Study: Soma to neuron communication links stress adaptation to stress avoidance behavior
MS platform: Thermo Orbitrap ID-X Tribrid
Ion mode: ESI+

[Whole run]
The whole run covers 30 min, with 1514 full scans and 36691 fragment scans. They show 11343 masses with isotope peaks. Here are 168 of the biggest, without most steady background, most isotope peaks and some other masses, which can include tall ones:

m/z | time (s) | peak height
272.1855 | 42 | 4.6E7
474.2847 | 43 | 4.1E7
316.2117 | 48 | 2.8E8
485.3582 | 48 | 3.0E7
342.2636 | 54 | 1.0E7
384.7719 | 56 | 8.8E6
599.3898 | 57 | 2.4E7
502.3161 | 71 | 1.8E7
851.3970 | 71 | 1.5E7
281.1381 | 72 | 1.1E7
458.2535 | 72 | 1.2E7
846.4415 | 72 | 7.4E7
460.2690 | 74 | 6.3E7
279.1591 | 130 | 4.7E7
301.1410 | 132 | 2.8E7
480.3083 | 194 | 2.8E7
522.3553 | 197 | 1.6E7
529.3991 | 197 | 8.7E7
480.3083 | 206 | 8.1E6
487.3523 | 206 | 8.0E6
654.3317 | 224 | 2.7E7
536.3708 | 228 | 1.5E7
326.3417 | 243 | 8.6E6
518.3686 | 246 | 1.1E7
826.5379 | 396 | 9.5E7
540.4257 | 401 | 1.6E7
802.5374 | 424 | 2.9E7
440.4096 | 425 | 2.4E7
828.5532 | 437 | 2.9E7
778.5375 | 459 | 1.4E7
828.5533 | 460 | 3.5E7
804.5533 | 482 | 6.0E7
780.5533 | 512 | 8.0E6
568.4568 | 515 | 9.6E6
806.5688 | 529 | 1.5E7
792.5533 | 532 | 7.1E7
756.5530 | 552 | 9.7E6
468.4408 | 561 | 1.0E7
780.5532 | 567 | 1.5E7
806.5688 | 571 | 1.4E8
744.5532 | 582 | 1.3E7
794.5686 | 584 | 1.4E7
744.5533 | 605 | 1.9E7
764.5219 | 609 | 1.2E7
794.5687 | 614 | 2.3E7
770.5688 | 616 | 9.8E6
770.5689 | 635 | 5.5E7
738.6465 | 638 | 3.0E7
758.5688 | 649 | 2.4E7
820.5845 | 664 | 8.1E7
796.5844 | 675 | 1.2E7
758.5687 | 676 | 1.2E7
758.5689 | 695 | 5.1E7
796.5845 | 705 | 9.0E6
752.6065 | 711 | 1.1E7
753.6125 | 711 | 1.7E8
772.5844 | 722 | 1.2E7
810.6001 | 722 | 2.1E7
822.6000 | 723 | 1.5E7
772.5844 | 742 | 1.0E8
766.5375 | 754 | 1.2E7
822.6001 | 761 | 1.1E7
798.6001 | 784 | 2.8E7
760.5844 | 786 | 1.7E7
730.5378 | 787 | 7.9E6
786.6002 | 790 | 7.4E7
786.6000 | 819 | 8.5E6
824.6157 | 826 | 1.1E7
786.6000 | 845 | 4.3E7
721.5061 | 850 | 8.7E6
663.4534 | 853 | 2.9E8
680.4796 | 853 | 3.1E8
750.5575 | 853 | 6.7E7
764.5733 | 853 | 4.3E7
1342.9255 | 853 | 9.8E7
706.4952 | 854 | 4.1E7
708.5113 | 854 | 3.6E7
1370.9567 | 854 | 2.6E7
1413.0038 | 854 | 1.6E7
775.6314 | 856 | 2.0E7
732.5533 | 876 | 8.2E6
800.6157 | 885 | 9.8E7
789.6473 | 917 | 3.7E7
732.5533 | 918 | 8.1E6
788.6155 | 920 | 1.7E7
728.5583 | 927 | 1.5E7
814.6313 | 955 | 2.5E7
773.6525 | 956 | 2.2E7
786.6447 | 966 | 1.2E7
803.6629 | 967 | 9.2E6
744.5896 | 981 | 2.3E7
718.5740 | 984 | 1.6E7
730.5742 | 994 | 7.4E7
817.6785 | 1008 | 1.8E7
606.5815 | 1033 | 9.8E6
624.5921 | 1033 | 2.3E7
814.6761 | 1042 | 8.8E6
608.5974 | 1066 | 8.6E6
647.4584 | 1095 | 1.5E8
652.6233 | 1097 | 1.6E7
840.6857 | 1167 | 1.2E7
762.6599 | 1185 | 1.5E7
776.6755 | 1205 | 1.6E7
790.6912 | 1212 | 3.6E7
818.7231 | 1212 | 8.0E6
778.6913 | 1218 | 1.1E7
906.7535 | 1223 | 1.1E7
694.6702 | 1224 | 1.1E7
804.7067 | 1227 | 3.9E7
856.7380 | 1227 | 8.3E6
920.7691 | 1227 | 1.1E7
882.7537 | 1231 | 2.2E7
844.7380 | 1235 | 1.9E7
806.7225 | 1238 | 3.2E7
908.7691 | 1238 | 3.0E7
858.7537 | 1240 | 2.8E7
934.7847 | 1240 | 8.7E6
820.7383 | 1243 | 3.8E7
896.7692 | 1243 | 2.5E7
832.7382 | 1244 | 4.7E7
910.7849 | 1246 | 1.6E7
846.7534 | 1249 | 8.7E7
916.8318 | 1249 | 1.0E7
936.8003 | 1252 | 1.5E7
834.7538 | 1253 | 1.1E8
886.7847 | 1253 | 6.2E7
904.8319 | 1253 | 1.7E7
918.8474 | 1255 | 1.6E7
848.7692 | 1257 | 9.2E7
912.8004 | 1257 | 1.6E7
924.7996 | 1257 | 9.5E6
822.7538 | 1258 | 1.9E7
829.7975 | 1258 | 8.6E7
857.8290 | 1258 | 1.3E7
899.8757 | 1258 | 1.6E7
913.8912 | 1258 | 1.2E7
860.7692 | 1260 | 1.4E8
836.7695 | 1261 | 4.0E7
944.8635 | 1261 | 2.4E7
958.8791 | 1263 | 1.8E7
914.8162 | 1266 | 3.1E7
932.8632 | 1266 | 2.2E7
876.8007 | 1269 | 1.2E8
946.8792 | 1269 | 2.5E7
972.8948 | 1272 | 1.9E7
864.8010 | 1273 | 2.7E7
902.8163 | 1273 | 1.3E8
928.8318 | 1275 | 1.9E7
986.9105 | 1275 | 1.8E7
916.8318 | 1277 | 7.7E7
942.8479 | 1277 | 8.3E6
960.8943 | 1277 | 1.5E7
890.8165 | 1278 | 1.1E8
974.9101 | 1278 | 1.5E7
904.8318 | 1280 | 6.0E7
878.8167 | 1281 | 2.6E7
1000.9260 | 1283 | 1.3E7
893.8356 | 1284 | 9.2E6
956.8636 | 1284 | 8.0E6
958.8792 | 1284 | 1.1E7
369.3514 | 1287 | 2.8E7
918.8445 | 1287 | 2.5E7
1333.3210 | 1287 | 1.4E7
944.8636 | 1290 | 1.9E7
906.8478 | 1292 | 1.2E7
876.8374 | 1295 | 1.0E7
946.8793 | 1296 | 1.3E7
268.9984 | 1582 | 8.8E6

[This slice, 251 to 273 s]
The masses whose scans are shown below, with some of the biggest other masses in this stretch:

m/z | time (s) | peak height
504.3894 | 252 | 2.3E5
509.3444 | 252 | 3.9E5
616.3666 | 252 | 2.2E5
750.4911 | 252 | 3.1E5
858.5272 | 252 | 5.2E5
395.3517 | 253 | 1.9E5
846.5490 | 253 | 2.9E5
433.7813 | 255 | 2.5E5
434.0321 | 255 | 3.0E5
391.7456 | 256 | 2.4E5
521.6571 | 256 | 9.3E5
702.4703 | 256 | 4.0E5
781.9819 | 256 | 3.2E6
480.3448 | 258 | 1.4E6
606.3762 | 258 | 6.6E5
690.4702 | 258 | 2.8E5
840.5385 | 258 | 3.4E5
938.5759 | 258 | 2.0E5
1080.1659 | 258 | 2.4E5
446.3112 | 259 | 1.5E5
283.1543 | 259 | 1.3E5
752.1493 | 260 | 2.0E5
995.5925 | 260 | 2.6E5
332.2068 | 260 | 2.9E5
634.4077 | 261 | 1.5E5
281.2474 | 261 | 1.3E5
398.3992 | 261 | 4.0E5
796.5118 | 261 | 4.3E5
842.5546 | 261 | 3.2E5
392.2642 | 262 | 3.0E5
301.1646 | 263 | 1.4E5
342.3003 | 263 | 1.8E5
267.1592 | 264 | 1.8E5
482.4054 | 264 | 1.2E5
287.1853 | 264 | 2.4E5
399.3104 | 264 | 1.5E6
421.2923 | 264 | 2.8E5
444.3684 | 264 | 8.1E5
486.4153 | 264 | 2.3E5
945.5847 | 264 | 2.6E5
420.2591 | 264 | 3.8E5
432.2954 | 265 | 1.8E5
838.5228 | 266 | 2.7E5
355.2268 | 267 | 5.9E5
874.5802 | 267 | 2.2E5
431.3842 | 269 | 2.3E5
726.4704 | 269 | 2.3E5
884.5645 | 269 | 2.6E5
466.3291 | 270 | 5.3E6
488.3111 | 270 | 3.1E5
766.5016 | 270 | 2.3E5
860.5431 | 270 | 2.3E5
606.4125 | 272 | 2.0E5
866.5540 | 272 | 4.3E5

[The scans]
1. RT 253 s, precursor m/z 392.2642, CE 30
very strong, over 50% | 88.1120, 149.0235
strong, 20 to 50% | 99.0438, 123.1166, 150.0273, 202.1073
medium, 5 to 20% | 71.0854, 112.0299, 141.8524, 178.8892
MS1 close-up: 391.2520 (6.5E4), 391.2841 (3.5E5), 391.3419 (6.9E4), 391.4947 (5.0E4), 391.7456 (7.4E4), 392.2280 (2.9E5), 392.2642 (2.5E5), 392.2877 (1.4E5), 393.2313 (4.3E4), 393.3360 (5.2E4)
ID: Best ion formula, uncertain: C19H38NO7+. This ion alone may not settle the call. (p = 0.79) The spectrum may be mixed.
Peak formulas, by exact mass:
71.0854 = C5H11+
88.1120 = C5H14N+
99.0438 = C5H7O2+
123.1166 = C9H15+
149.0235 = C8H5O3+
202.1073 = C9H16NO4+

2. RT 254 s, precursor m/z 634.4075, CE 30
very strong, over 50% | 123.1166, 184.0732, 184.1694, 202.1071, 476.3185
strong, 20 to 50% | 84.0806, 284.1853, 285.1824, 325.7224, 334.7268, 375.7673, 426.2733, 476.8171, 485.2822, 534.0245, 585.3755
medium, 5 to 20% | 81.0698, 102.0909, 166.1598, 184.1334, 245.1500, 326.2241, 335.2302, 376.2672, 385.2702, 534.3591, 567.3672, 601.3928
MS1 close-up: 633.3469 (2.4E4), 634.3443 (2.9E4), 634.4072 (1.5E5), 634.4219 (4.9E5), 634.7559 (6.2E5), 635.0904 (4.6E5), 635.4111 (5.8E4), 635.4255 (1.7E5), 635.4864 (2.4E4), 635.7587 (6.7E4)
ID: Likely formula C32H60NO9P ([M+H]+, ion C32H61NO9P+). (p = 0.72) Class: Glycerophospholipids. A better scan would help confirm this. The spectrum may be mixed.
Peak formulas, by exact mass:
81.0698 = C6H9+
84.0806 = C5H10N+
102.0909 = C5H12NO+
123.1166 = C9H15+
184.0732 = C5H15NO4P+
184.1334 = C10H18NO2+
184.1694 = C11H22NO+
202.1071 = C9H16NO4+
284.1853 = C15H26NO4+
285.1824 = C12H30O5P+
385.2702 = C18H42O6P+
567.3672 = C31H54NO6P+•

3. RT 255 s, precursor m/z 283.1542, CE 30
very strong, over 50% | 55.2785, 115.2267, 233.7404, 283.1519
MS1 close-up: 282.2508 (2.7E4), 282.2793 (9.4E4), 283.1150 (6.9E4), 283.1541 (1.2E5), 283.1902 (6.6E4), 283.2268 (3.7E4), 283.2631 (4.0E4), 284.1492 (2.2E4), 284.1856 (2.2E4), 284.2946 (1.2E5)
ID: The ion is C15H23O5+. May be an in-source fragment. Much of the strong signal is not assigned to this ion. The spectrum may be mixed.

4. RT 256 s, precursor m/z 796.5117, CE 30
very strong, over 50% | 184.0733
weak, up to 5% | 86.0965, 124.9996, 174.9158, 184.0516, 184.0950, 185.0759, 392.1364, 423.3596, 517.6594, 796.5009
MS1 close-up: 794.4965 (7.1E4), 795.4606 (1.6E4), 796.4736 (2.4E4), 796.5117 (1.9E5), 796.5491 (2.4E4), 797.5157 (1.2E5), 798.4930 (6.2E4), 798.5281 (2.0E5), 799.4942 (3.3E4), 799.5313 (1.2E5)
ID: The ion is C43H75NO10P+. (p = 0.98). Class: Glycerophospholipids.
Structure candidates for C43H75NO10P [M]+, most likely first:
6% CCCc1cc(C)c(CCCCCCCCC(=O)OCC(COP(=O)(O)OCC[N+](C)(C)C)OC(=O)CCCCCCCCc2oc(CCC)c(C)c2C)o1 (in silico)
5% CCCc1cc(C)c(CCCCCCCCC(=O)OC(COC(=O)CCCCCCCCc2oc(CCC)c(C)c2C)COP(=O)(O)OCC[N+](C)(C)C)o1 (in silico)
89% not listed
Peak formulas, by exact mass:
86.0965 = C5H12N+
184.0733 = C5H15NO4P+

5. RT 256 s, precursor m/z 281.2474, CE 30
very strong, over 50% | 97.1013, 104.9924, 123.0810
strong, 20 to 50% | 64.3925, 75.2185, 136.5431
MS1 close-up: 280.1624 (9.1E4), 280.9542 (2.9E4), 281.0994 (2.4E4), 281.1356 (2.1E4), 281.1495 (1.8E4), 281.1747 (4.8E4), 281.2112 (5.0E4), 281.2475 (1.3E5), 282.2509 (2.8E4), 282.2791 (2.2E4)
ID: Best ion formula, uncertain: C18H33O2+. Much of the strong signal is not assigned to this ion. The spectrum may be mixed.

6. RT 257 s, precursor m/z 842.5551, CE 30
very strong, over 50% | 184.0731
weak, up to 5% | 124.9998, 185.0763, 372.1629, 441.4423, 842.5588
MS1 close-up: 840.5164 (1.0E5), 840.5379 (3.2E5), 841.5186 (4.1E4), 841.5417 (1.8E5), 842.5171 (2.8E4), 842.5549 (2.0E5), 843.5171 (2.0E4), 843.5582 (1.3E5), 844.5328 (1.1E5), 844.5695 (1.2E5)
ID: Best ion formula, uncertain: C45H81NO11P+. (p = 0.58).
Peak formulas, by exact mass:
184.0731 = C5H15NO4P+
842.5588 = precursor

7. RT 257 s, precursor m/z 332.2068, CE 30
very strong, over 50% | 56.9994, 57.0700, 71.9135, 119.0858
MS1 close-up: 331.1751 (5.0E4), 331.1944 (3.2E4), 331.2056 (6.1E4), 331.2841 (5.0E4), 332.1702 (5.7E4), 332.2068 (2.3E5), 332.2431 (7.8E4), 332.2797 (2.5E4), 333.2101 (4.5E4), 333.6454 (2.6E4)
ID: Best ion formula, uncertain: C16H30NO6+. A better scan would help confirm this. (p = 0.88).
Peak formulas, by exact mass:
57.0700 = C4H9+
119.0858 = C9H11+

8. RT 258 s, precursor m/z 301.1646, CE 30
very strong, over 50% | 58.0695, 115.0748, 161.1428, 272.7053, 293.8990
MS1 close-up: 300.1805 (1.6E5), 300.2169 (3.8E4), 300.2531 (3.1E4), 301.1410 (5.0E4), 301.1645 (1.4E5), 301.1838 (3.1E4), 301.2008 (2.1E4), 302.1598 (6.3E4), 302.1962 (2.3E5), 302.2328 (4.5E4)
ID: The ion is C15H25O6+. This ion alone may not settle the call. Much of the strong signal is not assigned to this ion.

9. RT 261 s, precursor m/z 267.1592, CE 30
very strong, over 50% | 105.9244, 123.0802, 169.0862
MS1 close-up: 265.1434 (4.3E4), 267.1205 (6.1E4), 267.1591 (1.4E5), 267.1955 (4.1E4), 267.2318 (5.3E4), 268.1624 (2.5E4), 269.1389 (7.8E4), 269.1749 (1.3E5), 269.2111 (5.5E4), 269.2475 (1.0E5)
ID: The ion is C15H23O4+. (p = 0.98).
Peak formulas, by exact mass:
123.0802 = C8H11O+
169.0862 = C9H13O3+ (loss of C6H10O)

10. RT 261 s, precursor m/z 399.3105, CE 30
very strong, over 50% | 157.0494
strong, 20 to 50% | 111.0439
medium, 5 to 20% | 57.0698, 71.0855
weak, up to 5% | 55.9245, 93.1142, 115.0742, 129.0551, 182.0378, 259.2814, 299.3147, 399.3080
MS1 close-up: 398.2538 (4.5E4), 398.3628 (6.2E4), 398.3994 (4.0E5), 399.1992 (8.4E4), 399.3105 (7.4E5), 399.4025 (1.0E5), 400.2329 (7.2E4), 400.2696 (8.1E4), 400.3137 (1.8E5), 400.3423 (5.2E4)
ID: Likely formula C23H42O5 ([M+H]+, ion C23H43O5+). (p = 0.97). Class: Fatty Acyls.
Peak formulas, by exact mass:
57.0698 = C4H9+
71.0855 = C5H11+
111.0439 = C6H7O2+
157.0494 = C7H9O4+
399.3080 = precursor

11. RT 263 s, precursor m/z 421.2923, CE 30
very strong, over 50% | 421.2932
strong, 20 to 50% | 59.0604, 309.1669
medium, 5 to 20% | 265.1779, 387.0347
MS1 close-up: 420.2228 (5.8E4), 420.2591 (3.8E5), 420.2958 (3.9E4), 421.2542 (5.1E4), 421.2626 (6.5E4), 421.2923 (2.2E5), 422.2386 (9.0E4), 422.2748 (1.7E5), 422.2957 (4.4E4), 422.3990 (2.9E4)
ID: Appears at about the same time as scan 10, and together they fit one molecule, C23H42O5, as [M+H]+ there and [M+Na]+ here. That would make the ion C23H42NaO5+.
Peak formulas, by exact mass:
265.1779 = C14H26NaO3+
309.1669 = C15H26NaO5+
421.2932 = precursor

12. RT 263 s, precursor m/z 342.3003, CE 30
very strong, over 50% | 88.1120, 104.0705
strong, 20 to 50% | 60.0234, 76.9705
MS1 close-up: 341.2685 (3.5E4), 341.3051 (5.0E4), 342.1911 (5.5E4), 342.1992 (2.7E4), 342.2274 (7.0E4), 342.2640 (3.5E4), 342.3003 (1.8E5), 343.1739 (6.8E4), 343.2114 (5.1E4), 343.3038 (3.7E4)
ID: The ion is C20H40NO3+. (p = 0.93).
Peak formulas, by exact mass:
88.1120 = C5H14N+
104.0705 = C4H10NO2+

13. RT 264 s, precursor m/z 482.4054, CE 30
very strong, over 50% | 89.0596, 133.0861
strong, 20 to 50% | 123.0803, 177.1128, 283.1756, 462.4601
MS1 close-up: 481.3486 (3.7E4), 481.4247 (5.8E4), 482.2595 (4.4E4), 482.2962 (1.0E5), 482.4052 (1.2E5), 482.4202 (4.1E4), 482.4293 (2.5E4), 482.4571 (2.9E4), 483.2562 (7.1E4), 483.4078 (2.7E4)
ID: Likely formula C25H52O7 ([M+NH4]+, ion C25H56NO7+). (p = 0.91). Class: Organooxygen compounds.
Structure candidates for C25H52O7 [M+NH4]+, most likely first:
28% CCCCCCCCCCCCCOCCOCCOCCOCCOCCOCCO
6% CCCCCCCCCCCC(C)OCCOCCOCCOCCOCCOCCO (in silico)
66% not listed
Peak formulas, by exact mass:
123.0803 = C8H11O+
283.1756 = C12H27O7+

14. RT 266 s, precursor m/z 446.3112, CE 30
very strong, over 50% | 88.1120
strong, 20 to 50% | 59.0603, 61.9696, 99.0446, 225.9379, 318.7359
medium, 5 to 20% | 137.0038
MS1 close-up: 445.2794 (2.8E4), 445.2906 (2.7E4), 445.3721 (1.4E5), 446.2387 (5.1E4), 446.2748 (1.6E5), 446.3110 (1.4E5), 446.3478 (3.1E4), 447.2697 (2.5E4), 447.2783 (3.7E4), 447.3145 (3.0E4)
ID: Low-mass fragments fit 88.1120 C5H14N+, 59.0603 C2H7N2+. The spectrum may be mixed.

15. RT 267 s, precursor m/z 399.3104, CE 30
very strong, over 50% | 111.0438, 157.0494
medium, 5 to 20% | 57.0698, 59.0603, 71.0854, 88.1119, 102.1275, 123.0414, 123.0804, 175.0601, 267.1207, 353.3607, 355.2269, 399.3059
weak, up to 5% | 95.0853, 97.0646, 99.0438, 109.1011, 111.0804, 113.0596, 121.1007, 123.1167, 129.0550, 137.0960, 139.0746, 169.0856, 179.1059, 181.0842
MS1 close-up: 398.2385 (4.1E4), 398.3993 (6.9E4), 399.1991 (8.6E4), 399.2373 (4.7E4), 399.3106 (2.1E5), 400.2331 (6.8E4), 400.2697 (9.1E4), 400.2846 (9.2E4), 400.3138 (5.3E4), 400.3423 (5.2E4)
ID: Likely formula C23H42O5 ([M+H]+, ion C23H43O5+). (p = 0.91). Class: Fatty Acyls.
Peak formulas, by exact mass:
57.0698 = C4H9+
71.0854 = C5H11+
97.0646 = C6H9O+
111.0438 = C6H7O2+
123.0804 = C8H11O+
123.1167 = C9H15+
157.0494 = C7H9O4+
175.0601 = C7H11O5+
399.3059 = precursor

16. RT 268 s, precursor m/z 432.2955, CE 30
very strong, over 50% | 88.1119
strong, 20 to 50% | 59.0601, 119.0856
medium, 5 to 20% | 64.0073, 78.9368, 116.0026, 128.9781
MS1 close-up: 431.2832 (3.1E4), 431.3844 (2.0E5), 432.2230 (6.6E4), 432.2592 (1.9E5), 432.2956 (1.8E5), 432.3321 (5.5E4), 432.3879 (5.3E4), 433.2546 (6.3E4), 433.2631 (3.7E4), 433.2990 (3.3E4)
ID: Best ion formula, uncertain: C22H42NO7+. A better scan would help confirm this. (p = 0.84) The spectrum may be mixed.
Peak formulas, by exact mass:
88.1119 = C5H14N+
119.0856 = C9H11+

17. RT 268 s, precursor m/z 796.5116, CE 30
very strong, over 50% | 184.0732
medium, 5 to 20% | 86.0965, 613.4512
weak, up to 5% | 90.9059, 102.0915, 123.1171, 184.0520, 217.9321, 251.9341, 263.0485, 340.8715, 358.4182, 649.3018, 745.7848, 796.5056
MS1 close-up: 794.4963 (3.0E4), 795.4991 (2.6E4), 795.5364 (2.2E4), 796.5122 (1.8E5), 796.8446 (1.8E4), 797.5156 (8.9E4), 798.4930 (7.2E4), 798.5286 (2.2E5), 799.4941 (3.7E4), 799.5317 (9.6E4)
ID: The ion is C43H75NO10P+. (p = 0.98). Class: Glycerophospholipids.
Structure candidates for C43H75NO10P [M]+, most likely first:
6% CCCc1cc(C)c(CCCCCCCCC(=O)OCC(COP(=O)(O)OCC[N+](C)(C)C)OC(=O)CCCCCCCCc2oc(CCC)c(C)c2C)o1 (in silico)
5% CCCc1cc(C)c(CCCCCCCCC(=O)OC(COC(=O)CCCCCCCCc2oc(CCC)c(C)c2C)COP(=O)(O)OCC[N+](C)(C)C)o1 (in silico)
89% not listed
Peak formulas, by exact mass:
86.0965 = C5H12N+
102.0915 = C5H12NO+
184.0732 = C5H15NO4P+
796.5056 = precursor

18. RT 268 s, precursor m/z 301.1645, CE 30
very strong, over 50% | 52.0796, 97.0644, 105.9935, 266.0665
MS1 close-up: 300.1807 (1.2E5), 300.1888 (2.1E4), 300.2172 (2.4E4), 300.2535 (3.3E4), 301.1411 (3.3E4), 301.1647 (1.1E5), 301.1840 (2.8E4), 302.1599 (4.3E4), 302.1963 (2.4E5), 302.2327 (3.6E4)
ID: Best ion formula, uncertain: C15H25O6+. This ion alone may not settle the call. Much of the strong signal is not assigned to this ion.

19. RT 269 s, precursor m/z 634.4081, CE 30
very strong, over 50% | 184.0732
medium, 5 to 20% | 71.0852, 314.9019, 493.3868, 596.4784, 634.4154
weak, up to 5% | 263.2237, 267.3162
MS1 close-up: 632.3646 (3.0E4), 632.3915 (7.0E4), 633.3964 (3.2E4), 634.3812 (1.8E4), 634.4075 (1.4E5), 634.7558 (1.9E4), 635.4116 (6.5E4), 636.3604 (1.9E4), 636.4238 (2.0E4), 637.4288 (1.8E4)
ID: Best ion formula, uncertain: C32H61NO9P+. (p = 0.53).
Peak formulas, by exact mass:
71.0852 = C5H11+
184.0732 = C5H15NO4P+
493.3868 = C30H53O5+

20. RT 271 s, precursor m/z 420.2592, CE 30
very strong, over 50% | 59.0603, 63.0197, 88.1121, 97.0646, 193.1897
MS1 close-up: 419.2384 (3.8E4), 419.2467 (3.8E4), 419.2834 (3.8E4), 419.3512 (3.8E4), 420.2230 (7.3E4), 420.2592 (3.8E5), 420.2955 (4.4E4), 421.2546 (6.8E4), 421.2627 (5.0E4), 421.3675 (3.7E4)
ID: Best ion formula, uncertain: C20H38NO8+. A better scan would help confirm this. Much of the strong signal is not assigned to this ion.

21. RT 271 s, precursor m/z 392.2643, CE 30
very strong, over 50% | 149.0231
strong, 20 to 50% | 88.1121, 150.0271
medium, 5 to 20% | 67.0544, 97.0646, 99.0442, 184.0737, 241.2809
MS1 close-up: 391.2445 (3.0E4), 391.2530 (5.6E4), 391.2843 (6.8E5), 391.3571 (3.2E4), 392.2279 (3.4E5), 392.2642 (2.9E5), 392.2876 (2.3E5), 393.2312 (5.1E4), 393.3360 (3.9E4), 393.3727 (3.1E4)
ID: Best ion formula, uncertain: C19H38NO7+. (p = 0.51) The spectrum may be mixed.
Peak formulas, by exact mass:
67.0544 = C5H7+
88.1121 = C5H14N+
97.0646 = C6H9O+
99.0442 = C5H7O2+
149.0231 = C8H5O3+

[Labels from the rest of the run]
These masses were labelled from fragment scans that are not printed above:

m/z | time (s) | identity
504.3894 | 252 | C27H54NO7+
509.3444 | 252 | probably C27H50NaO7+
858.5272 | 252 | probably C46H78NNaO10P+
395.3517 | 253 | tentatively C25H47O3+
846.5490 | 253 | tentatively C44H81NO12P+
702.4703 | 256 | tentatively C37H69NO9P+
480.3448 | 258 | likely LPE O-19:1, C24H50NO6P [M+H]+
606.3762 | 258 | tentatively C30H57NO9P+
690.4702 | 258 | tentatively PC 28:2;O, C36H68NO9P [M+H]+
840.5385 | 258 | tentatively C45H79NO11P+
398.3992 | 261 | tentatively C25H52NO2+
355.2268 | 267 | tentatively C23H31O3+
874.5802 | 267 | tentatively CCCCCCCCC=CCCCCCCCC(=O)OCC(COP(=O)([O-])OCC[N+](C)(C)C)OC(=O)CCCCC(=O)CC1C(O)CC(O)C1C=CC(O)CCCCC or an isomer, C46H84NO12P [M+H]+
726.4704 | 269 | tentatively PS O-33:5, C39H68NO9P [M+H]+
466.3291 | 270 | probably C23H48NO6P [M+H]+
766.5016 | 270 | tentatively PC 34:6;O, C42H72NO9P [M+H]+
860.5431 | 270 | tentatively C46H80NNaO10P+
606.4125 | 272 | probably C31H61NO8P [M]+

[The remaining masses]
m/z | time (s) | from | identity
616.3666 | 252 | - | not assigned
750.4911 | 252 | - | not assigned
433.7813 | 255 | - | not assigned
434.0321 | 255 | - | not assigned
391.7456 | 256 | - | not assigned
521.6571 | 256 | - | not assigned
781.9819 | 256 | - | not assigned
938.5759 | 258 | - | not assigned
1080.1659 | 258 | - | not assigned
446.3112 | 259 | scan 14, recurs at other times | not assigned (perhaps background, or a peak's tail)
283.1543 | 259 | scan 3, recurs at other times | probably C15H23O5+ (the spectrum may be mixed) (perhaps background, or a peak's tail)
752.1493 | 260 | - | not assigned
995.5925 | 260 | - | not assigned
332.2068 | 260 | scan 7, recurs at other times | tentatively C16H30NO6+ (perhaps background, or a peak's tail)
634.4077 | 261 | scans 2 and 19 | probably C32H60NO9P [M+H]+ (the spectrum may be mixed)
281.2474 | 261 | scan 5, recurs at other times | tentatively C18H33O2+ (the spectrum may be mixed) (perhaps background, or a peak's tail)
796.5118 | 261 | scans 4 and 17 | C43H75NO10P+
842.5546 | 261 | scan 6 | tentatively C45H81NO11P+
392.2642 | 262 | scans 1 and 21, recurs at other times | tentatively C19H38NO7+ (the spectrum may be mixed) (perhaps background, or a peak's tail)
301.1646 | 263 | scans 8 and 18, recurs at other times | probably C15H25O6+ (the spectrum may be mixed) (perhaps background, or a peak's tail)
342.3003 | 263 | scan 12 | C20H40NO3+
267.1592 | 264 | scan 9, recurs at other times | C15H23O4+ (perhaps background, or a peak's tail)
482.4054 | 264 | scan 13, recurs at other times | probably C25H52O7 [M+NH4]+ (perhaps background, or a peak's tail)
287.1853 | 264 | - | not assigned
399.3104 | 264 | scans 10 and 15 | probably C23H42O5 [M+H]+
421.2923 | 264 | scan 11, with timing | probably [M+Na]+ of the molecule that gives 399.3104 (C23H42O5)
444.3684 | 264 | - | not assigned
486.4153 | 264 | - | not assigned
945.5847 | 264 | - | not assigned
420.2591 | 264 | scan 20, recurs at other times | tentatively C20H38NO8+ (the spectrum may be mixed) (perhaps background, or a peak's tail)
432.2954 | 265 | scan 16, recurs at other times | tentatively C22H42NO7+ (the spectrum may be mixed) (perhaps background, or a peak's tail)
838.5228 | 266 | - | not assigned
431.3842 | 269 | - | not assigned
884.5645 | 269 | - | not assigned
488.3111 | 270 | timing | probably [M+Na]+ of the molecule that gives 466.3291 (C23H48NO6P)
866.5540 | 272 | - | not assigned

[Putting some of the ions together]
- At 264 s, 2 masses probably come from one molecule, C23H42O5: 399.3104 [M+H]+ and 421.2923 [M+Na]+.
- At 270 s, 2 masses probably come from one molecule, C23H48NO6P: 466.3291 [M+H]+ and 488.3111 [M+Na]+.